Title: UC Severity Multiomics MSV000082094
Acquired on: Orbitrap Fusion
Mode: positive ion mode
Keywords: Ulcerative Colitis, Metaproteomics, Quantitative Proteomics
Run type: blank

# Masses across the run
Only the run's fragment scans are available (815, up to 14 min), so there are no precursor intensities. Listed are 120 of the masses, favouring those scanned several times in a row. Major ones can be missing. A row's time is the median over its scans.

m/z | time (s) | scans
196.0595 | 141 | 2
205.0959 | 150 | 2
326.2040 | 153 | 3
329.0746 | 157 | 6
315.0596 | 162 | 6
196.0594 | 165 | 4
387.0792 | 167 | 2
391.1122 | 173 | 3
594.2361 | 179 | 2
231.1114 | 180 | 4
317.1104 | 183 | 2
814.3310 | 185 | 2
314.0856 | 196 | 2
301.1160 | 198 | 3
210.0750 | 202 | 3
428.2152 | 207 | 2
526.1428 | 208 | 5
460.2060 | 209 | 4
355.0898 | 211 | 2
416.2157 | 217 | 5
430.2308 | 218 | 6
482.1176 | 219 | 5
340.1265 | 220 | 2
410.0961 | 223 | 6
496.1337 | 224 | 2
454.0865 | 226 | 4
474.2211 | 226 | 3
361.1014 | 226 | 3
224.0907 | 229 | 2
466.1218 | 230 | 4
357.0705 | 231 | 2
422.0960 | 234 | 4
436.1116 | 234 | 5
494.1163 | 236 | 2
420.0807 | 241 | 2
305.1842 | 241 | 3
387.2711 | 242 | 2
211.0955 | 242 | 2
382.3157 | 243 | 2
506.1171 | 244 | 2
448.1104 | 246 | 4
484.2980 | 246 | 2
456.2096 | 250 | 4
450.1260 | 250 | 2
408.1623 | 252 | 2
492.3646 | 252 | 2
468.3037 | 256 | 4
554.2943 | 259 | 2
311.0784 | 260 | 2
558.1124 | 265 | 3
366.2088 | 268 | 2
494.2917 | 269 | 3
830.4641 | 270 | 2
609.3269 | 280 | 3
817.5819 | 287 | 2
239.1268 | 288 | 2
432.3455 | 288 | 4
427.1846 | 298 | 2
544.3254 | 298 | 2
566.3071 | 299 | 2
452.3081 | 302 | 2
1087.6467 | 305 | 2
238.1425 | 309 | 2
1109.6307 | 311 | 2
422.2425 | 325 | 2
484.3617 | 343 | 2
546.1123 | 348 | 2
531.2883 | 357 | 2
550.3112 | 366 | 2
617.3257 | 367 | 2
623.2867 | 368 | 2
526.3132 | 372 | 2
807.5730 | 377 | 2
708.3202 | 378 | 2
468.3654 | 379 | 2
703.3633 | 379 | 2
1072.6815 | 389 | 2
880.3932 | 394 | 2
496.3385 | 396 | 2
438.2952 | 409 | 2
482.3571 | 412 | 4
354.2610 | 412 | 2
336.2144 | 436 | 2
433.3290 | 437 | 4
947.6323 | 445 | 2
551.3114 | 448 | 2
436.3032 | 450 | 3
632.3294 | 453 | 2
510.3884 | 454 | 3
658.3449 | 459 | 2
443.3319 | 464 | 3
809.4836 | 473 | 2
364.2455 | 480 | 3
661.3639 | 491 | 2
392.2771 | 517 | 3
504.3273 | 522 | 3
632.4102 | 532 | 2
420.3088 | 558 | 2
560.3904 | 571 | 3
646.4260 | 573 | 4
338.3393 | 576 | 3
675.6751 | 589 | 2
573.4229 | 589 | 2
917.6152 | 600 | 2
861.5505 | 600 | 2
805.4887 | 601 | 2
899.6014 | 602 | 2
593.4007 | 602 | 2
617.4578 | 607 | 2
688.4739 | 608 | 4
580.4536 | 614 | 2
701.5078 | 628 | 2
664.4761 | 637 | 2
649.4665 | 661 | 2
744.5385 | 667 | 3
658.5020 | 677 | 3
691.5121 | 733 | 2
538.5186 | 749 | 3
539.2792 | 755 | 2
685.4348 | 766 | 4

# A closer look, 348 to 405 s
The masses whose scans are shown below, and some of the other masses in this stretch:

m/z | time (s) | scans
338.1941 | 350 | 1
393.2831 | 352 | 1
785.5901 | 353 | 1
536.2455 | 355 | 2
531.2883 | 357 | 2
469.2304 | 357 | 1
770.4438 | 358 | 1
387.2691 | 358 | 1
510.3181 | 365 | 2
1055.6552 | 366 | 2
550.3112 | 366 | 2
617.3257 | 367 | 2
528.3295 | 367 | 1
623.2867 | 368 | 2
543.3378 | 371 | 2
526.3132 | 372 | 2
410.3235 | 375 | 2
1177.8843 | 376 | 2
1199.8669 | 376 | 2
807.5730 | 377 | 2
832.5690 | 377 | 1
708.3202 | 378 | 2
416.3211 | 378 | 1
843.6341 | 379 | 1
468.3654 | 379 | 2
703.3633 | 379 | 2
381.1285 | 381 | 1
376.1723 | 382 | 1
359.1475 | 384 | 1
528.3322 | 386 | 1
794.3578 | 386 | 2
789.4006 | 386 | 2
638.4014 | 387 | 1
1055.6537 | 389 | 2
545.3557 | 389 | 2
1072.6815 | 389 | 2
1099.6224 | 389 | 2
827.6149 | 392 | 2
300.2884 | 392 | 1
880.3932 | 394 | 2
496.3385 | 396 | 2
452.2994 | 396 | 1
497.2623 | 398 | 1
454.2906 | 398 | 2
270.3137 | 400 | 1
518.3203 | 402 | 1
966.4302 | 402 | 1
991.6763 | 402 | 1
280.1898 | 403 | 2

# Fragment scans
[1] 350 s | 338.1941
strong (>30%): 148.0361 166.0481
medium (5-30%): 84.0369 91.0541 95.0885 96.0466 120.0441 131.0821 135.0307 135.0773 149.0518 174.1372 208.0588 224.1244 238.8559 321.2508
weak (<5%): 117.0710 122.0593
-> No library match. Ranked ion formulas (unconfirmed): C18H28NO5+ 0.55. If C18H28NO5+: fragment formulas: 208.0588 C10H10NO4+, 166.0481 C8H8NO3+, 122.0593 C7H8NO+, 120.0441 C7H6NO+, 91.0541 C7H7+.

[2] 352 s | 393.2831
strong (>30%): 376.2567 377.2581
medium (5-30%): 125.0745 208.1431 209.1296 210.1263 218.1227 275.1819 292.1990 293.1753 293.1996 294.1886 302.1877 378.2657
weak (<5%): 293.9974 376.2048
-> Tentatively CC(C)(C)C(=O)Nc1cc(NC(=O)C(C)(C)C)cc(NC(=O)C(C)(C)C)c1 (C21H33N3O3, [M+NH4]+).
Chance of each structure for C21H33N3O3 [M+NH4]+:
  CC(C)(C)C(=O)Nc1cc(NC(=O)C(C)(C)C)cc(NC(=O)C(C)(C)C)c1 0.62
  N-[3,5-bis(2-methylbutanoylamino)phenyl]-2-methylbutanamide, CCC(C)C(=O)Nc1cc(NC(=O)C(C)CC)cc(NC(=O)C(C)CC)c1 0.05
  other 0.33
Peaks:
  m/z 208.1431 C11H18N3O+
  m/z 210.1263 C15H16N+
  m/z 292.1990 C16H26N3O2+
  m/z 376.2567 C21H34N3O3+ (NH3 lost)

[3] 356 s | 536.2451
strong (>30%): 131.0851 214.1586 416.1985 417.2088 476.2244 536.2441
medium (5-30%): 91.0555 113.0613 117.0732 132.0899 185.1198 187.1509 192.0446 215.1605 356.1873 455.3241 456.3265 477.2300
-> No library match. Formula: undetermined. Precursor loses C2H4O2 to 476.2244. Low-mass fragments fit 131.0851 C10H11+.

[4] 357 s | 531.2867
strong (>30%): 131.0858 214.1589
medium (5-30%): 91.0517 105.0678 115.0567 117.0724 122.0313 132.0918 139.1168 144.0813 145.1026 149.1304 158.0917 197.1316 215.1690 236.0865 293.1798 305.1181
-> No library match. Formula: undetermined. Low-mass fragments fit 144.0813 C10H10N+, 131.0858 C10H11+.

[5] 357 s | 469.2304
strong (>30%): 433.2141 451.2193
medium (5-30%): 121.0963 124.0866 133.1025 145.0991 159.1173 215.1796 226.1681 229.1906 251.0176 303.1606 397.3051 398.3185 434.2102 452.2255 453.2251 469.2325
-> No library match. Formula: undetermined. Precursor loses H2O to 451.2193. Low-mass fragments fit 159.1173 C12H15+, 121.0963 C4H13N2O2+.

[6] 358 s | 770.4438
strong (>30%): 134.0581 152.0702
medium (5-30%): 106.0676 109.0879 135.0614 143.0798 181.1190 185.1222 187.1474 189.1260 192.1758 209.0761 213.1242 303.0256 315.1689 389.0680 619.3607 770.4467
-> Best ion formula, uncertain: C43H64NO11+.
Chance of each structure for C43H63NO11 [M+H]+:
  CNc1ccccc1C(=O)OC1CC2(C)C(O)CC3(C)C4(C)CCC5C(C)(CO)C(OC6OCC(O)C(O)C6O)CCC5(C)C4CC4OC43C2CC1(C)C=O 0.14
  other 0.86
Peaks:
  m/z 152.0702 C8H10NO2+
  m/z 187.1474 C14H19+
  m/z 189.1260 C13H17O+
  m/z 315.1689 C15H25NO6+•
  m/z 619.3607 C38H51O7+
  m/z 770.4467 precursor

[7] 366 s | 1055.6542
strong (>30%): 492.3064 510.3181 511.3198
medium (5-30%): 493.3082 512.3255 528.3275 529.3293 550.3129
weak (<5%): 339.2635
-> Ion formula C62H91N2O12+; adduct and structure open.
Peaks:
  m/z 339.2635 C19H35N2O3+
  m/z 510.3181 C31H44NO5+

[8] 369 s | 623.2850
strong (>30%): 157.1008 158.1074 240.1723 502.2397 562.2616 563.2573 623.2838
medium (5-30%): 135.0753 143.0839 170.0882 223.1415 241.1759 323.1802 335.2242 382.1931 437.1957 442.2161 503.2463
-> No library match. Formula: undetermined. Low-mass fragments fit 157.1008 C12H13+.

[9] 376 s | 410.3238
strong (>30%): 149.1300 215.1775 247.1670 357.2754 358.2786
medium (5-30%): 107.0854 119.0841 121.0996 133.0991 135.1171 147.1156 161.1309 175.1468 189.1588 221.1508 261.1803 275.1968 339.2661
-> [M+NH4]+ of C24H40O4; probably Deoxycholic acid, CC(CCC(=O)O)C1CCC2C3CCC4CC(O)CCC4(C)C3CC(O)C12C or a near isomer.
Chance of each structure for C24H40O4 [M+NH4]+:
  Deoxycholic acid, CC(CCC(=O)O)C1CCC2C3CCC4CC(O)CCC4(C)C3CC(O)C12C 0.28
  Hyodeoxycholic acid, CC(CCC(=O)O)C1CCC2C3CC(O)C4CC(O)CCC4(C)C3CCC12C 0.12
  ChenoDeoxyCholic acid, CC(CCC(=O)O)C1CCC2C3C(O)CC4CC(O)CCC4(C)C3CCC12C 0.08
  3beta,4beta-Dihydroxy-5beta-cholan-24-oic acid, CC(CCC(=O)O)C1CCC2C3CCC4C(O)C(O)CCC4(C)C3CCC12C 0.07
  CC(CCC(=O)O)C1CCC2C3CCC4CCC(O)C(O)C4(C)C3CCC12C 0.05
  other 0.40
Peaks:
  m/z 107.0854 C8H11+
  m/z 119.0841 C9H11+
  m/z 121.0996 C9H13+
  m/z 135.1171 C10H15+
  m/z 147.1156 C11H15+
  m/z 161.1309 C12H17+
  m/z 175.1468 C13H19+
  m/z 215.1775 C16H23+
  m/z 339.2661 C24H35O+
  m/z 357.2754 C24H37O2+ (2 H2O + NH3 lost)

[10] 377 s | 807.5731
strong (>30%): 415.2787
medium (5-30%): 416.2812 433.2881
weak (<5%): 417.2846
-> Appears at about the same time as scan 9, and the two masses fit one molecule, C24H40O4, as [M+NH4]+ there and [2M+Na]+ here. So this ion is probably C48H80NaO8+.
Peaks:
  m/z 415.2787 C24H40NaO4+

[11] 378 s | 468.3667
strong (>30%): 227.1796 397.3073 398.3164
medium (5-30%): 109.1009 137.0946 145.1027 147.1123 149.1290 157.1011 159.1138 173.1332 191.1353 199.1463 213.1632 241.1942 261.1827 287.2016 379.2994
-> [M+NH4]+ of C27H46O5; a weak lead is trihydroxycholestanoic acid, CC(CCCC(C)C1CCC2C3C(O)CC4CC(O)CCC4(C)C3CC(O)C12C)C(=O)O or something close to it. Class: Steroids and steroid derivatives.
Chance of each structure for C27H46O5 [M+NH4]+:
  trihydroxycholestanoic acid, CC(CCCC(C)C1CCC2C3C(O)CC4CC(O)CCC4(C)C3CC(O)C12C)C(=O)O 0.15
  3alpha,7alpha,12alpha,24-tetrahydroxy-5beta-cholestan-26-al, CC(C=O)C(O)CCC(C)C1CCC2C3C(O)CC4CC(O)CCC4(C)C3CC(O)C12C 0.04
  CCCOC(=O)CCC(C)C1CCC2C3C(O)CC4CC(O)CCC4(C)C3CC(O)C12C 0.04
  CC(C)OC(=O)CCC(C)C1CCC2C3C(O)CC4CC(O)CCC4(C)C3CC(O)C12C 0.03
  other 0.74
Peaks:
  m/z 109.1009 C8H13+
  m/z 137.0946 C9H13O+
  m/z 157.1011 C12H13+
  m/z 199.1463 C15H19+
  m/z 213.1632 C16H21+
  m/z 227.1796 C17H23+
  m/z 241.1942 C18H25+
  m/z 379.2994 C27H39O+
  m/z 397.3073 C27H41O2+
  m/z 398.3164 C27H42O2+•

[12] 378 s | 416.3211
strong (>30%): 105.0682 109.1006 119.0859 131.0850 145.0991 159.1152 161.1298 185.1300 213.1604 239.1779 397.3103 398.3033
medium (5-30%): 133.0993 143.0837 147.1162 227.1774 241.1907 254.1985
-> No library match. Formula: undetermined. Low-mass fragments fit 147.1162 C11H15+, 131.0850 C10H11+, 119.0859 C9H11+, 109.1006 C8H13+.

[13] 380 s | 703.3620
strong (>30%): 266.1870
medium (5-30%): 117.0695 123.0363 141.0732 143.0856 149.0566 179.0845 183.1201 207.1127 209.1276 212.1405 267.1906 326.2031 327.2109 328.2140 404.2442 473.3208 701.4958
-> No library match. Formula: undetermined. Low-mass fragments fit 143.0856 C11H11+, 117.0695 C9H9+.

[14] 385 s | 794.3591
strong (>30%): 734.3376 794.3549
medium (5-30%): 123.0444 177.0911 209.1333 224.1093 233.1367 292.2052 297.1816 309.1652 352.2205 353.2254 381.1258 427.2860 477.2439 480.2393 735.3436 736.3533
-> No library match. Formula: undetermined. Precursor loses C2H4O2 to 734.3376. Low-mass fragments fit 123.0444 C7H7O2+.

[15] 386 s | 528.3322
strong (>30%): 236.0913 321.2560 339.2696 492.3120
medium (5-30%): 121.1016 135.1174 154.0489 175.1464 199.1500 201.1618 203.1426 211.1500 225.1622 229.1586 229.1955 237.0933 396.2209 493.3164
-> Best ion formula, uncertain: C31H46NO6+. A better scan would help confirm this.
Peaks:
  m/z 121.1016 C9H13+
  m/z 135.1174 C10H15+
  m/z 154.0489 C7H8NO3+
  m/z 175.1464 C13H19+
  m/z 201.1618 C15H21+
  m/z 203.1426 C14H19O+
  m/z 225.1622 C17H21+
  m/z 229.1586 C16H21O+
  m/z 229.1955 C17H25+
  m/z 236.0913 C12H14NO4+
  m/z 321.2560 C24H33+
  m/z 492.3120 C31H42NO4+ (2 H2O lost)

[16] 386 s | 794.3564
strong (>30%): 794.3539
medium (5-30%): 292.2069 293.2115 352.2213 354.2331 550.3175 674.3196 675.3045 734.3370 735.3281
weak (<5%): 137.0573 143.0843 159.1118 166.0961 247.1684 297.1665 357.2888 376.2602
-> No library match. Formula: undetermined. Precursor loses C2H4O2 to 734.3370.

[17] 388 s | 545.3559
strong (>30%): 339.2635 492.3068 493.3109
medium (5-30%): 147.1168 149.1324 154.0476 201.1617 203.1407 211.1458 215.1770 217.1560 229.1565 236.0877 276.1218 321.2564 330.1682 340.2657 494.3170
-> Ion C31H49N2O6+, likely [M+NH4]+ of C31H45NO6; structure open.
Chance of each structure for C31H45NO6 [M+NH4]+:
  CC(CCC(=O)Nc1ccc(O)c(C(=O)O)c1)C1CCC2C3CCC4CC(O)CCC4(C)C3CC(O)C12C (in silico) 0.07
  CC(CCC(=O)Nc1ccc(O)c(C(=O)O)c1)C1CCC2C3C(O)CC4CC(O)CCC4(C)C3CCC12C 0.04
  Cc1ccc(OC(=O)CCC(C)C2CCC3C4CCC5CC(O)CCC5(C)C4CC(O)C23C)c([N+](=O)[O-])c1 (in silico) 0.03
  other 0.86
Peaks:
  m/z 147.1168 C11H15+
  m/z 149.1324 C11H17+
  m/z 201.1617 C15H21+
  m/z 203.1407 C14H19O+
  m/z 211.1458 C16H19+
  m/z 215.1770 C16H23+
  m/z 229.1565 C16H21O+
  m/z 276.1218 C15H18NO4+
  m/z 321.2564 C24H33+
  m/z 330.1682 C19H24NO4+
  m/z 339.2635 C19H35N2O3+
  m/z 492.3068 C31H42NO4+ (2 H2O + NH3 lost)

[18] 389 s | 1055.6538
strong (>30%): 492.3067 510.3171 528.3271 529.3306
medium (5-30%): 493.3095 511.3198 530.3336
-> Appears at about the same time as scan 17, and together they fit one molecule, C31H45NO6, as [M+NH4]+ there and [2M+H]+ here. That would make the ion C62H91N2O12+.

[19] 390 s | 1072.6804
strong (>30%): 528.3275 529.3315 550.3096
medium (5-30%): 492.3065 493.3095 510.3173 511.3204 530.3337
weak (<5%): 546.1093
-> Elutes with scan 17, and together they fit one molecule, C31H45NO6, as [M+NH4]+ there and [2M+NH4]+ here. The ion is then C62H94N3O12+.

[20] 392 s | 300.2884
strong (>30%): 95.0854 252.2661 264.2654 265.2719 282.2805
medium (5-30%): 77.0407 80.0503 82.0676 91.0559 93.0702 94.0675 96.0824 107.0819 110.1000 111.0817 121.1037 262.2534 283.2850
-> Ion formula C18H38NO2+; adduct and structure open.

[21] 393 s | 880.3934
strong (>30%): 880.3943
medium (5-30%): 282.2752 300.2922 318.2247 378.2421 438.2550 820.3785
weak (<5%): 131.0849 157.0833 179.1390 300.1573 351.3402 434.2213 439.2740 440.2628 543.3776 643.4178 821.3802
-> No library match. Formula: undetermined. Precursor loses C2H4O2 to 820.3785. Low-mass fragments fit 131.0849 C10H11+.

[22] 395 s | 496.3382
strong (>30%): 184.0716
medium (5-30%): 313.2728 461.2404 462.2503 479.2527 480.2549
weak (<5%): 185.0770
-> Ion formula C24H51NO7P+; adduct and structure open.
Peaks:
  m/z 184.0716 C5H15NO4P+
  m/z 313.2728 C19H37O3+

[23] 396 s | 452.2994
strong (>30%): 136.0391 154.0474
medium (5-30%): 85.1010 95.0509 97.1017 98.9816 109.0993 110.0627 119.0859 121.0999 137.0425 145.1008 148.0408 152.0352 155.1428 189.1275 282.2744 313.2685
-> Best ion formula, uncertain: C25H42NO6+.
Peaks:
  m/z 85.1010 C6H13+
  m/z 97.1017 C7H13+
  m/z 119.0859 C9H11+
  m/z 121.0999 C9H13+
  m/z 136.0391 C7H6NO2+
  m/z 145.1008 C11H13+
  m/z 155.1428 C10H19O+
  m/z 189.1275 C13H17O+

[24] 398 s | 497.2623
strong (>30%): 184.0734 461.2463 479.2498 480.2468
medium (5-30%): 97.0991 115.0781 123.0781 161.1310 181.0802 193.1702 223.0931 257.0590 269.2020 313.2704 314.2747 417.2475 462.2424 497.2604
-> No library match. Formula: undetermined.

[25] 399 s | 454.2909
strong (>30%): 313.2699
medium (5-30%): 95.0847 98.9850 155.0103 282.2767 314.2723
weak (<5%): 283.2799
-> Fragments are those of a lysophosphatidylethanolamine. Mass fits LPE 16:0, C21H44NO7P, as [M+H]+.
Peaks:
  m/z 95.0847 C7H11+
  m/z 98.9850 H4O4P+
  m/z 155.0103 C3H8O5P+
  m/z 282.2767 C18H36NO+

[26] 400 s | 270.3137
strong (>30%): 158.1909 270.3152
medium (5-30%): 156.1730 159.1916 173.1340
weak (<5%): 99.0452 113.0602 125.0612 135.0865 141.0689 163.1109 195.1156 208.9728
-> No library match. Ranked ion formulas (unconfirmed): C18H40N+ 0.73. If C18H40N+: fragment formulas: 158.1909 C10H24N+, 156.1730 C10H22N+.

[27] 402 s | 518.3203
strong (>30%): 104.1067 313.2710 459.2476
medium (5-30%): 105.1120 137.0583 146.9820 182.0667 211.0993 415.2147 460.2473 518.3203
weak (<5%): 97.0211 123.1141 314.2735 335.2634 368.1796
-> Lipid LPC 16:0 (C24H50NO7P, [M+Na]+); chains and positions are not fixed.
Peaks:
  m/z 104.1067 C5H14NO+
  m/z 137.0583 C8H9O2+
  m/z 146.9820 C2H5NaO4P+
  m/z 313.2710 C19H37O3+
  m/z 459.2476 C21H41NaO7P+ (C3H9N lost)
  m/z 518.3203 precursor

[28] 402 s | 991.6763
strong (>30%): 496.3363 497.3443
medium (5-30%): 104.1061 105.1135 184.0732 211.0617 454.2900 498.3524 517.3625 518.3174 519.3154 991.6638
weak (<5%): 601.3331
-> Elutes with scan 27, and the two masses fit one molecule, C24H50NO7P, as [M+Na]+ there and [2M+H]+ here. The ion is then C48H101N2O14P2+.
Peaks:
  m/z 104.1061 C5H14NO+
  m/z 184.0732 C5H15NO4P+
  m/z 991.6638 precursor

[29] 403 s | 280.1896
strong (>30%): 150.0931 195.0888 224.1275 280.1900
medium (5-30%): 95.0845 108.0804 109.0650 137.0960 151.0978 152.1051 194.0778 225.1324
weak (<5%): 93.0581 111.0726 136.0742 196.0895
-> Ion C16H26NO3+, likely [M+H]+ of C16H25NO3; structure open.
Peaks:
  m/z 95.0845 C7H11+
  m/z 108.0804 C7H10N+
  m/z 109.0650 C7H9O+
  m/z 136.0742 C8H10NO+
  m/z 137.0960 C9H13O+
  m/z 195.0888 C10H13NO3+•
  m/z 224.1275 C12H18NO3+ (C4H8 lost)
  m/z 280.1900 precursor

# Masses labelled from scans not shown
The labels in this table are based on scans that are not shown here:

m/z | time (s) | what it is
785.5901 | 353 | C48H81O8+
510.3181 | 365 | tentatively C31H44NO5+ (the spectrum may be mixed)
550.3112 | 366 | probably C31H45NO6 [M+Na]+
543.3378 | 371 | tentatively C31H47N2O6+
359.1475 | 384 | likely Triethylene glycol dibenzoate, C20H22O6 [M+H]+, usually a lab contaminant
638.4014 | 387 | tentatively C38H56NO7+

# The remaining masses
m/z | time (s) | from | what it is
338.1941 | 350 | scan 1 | unknown
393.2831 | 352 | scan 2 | tentatively CC(C)(C)C(=O)Nc1cc(NC(=O)C(C)(C)C)cc(NC(=O)C(C)(C)C)c1, C21H33N3O3 [M+NH4]+, usually a lab contaminant
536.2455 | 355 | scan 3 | unknown
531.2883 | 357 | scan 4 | unknown
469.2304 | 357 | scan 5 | unknown
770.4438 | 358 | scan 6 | tentatively C43H64NO11+
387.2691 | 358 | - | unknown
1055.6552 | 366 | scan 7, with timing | probably [2M+H]+ of the molecule that gives 550.3112 (C31H45NO6)
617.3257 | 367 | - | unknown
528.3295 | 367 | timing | probably [M+H]+ of the molecule that gives 550.3112 (C31H45NO6)
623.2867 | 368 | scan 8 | unknown
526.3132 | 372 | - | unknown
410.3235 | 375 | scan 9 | likely Deoxycholic acid or an isomer, C24H40O4 [M+NH4]+
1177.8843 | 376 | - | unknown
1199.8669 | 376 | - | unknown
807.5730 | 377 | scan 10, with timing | probably [2M+Na]+ of the molecule that gives 410.3235 (likely Deoxycholic acid or an isomer)
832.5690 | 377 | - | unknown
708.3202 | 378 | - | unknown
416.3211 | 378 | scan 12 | unknown
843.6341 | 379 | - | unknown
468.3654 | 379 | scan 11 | tentatively trihydroxycholestanoic acid or an isomer, C27H46O5 [M+NH4]+
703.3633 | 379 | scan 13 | unknown
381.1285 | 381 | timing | probably [M+Na]+ of the molecule that gives 359.1475 (likely Triethylene glycol dibenzoate), usually a lab contaminant
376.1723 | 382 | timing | probably [M+NH4]+ of the molecule that gives 359.1475 (likely Triethylene glycol dibenzoate), usually a lab contaminant
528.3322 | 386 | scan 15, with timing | probably [M+H]+ of the molecule that gives 545.3557 (C31H45NO6)
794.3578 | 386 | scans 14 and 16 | unknown
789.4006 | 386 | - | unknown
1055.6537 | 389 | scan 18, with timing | probably [2M+H]+ of the molecule that gives 545.3557 (C31H45NO6)
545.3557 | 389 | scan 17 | probably C31H45NO6 [M+NH4]+
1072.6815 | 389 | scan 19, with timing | probably [2M+NH4]+ of the molecule that gives 545.3557 (C31H45NO6)
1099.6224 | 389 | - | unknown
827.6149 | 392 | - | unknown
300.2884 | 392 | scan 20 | probably C18H38NO2+
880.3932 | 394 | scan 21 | unknown
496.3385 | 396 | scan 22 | C24H51NO7P+
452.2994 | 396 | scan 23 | tentatively C25H42NO6+
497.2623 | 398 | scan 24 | unknown
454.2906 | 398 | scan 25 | LPE 16:0, C21H44NO7P [M+H]+
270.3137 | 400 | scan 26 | unknown
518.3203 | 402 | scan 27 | LPC 16:0, C24H50NO7P [M+Na]+
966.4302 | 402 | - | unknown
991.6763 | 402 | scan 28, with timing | probably [2M+H]+ of the molecule that gives 518.3203 (LPC 16:0)
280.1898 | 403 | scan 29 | probably C16H25NO3 [M+H]+

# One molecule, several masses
- At 366 s, 3 masses probably come from one molecule, C31H45NO6: 550.3112 [M+Na]+, 528.3295 [M+H]+ and 1055.6552 [2M+H]+.
- At 375 s, 2 masses probably come from one molecule, likely Deoxycholic acid or an isomer (C24H40O4): 410.3235 [M+NH4]+ and 807.5730 [2M+Na]+.
- At 384 s, 3 masses probably come from one molecule, likely Triethylene glycol dibenzoate (C20H22O6), usually a lab contaminant: 359.1475 [M+H]+, 381.1285 [M+Na]+ and 376.1723 [M+NH4]+.
- At 389 s, 4 masses probably come from one molecule, C31H45NO6: 545.3557 [M+NH4]+, 528.3322 [M+H]+, 1055.6537 [2M+H]+ and 1072.6815 [2M+NH4]+.
- At 402 s, 2 masses probably come from one molecule, LPC 16:0 (C24H50NO7P): 518.3203 [M+Na]+ and 991.6763 [2M+H]+.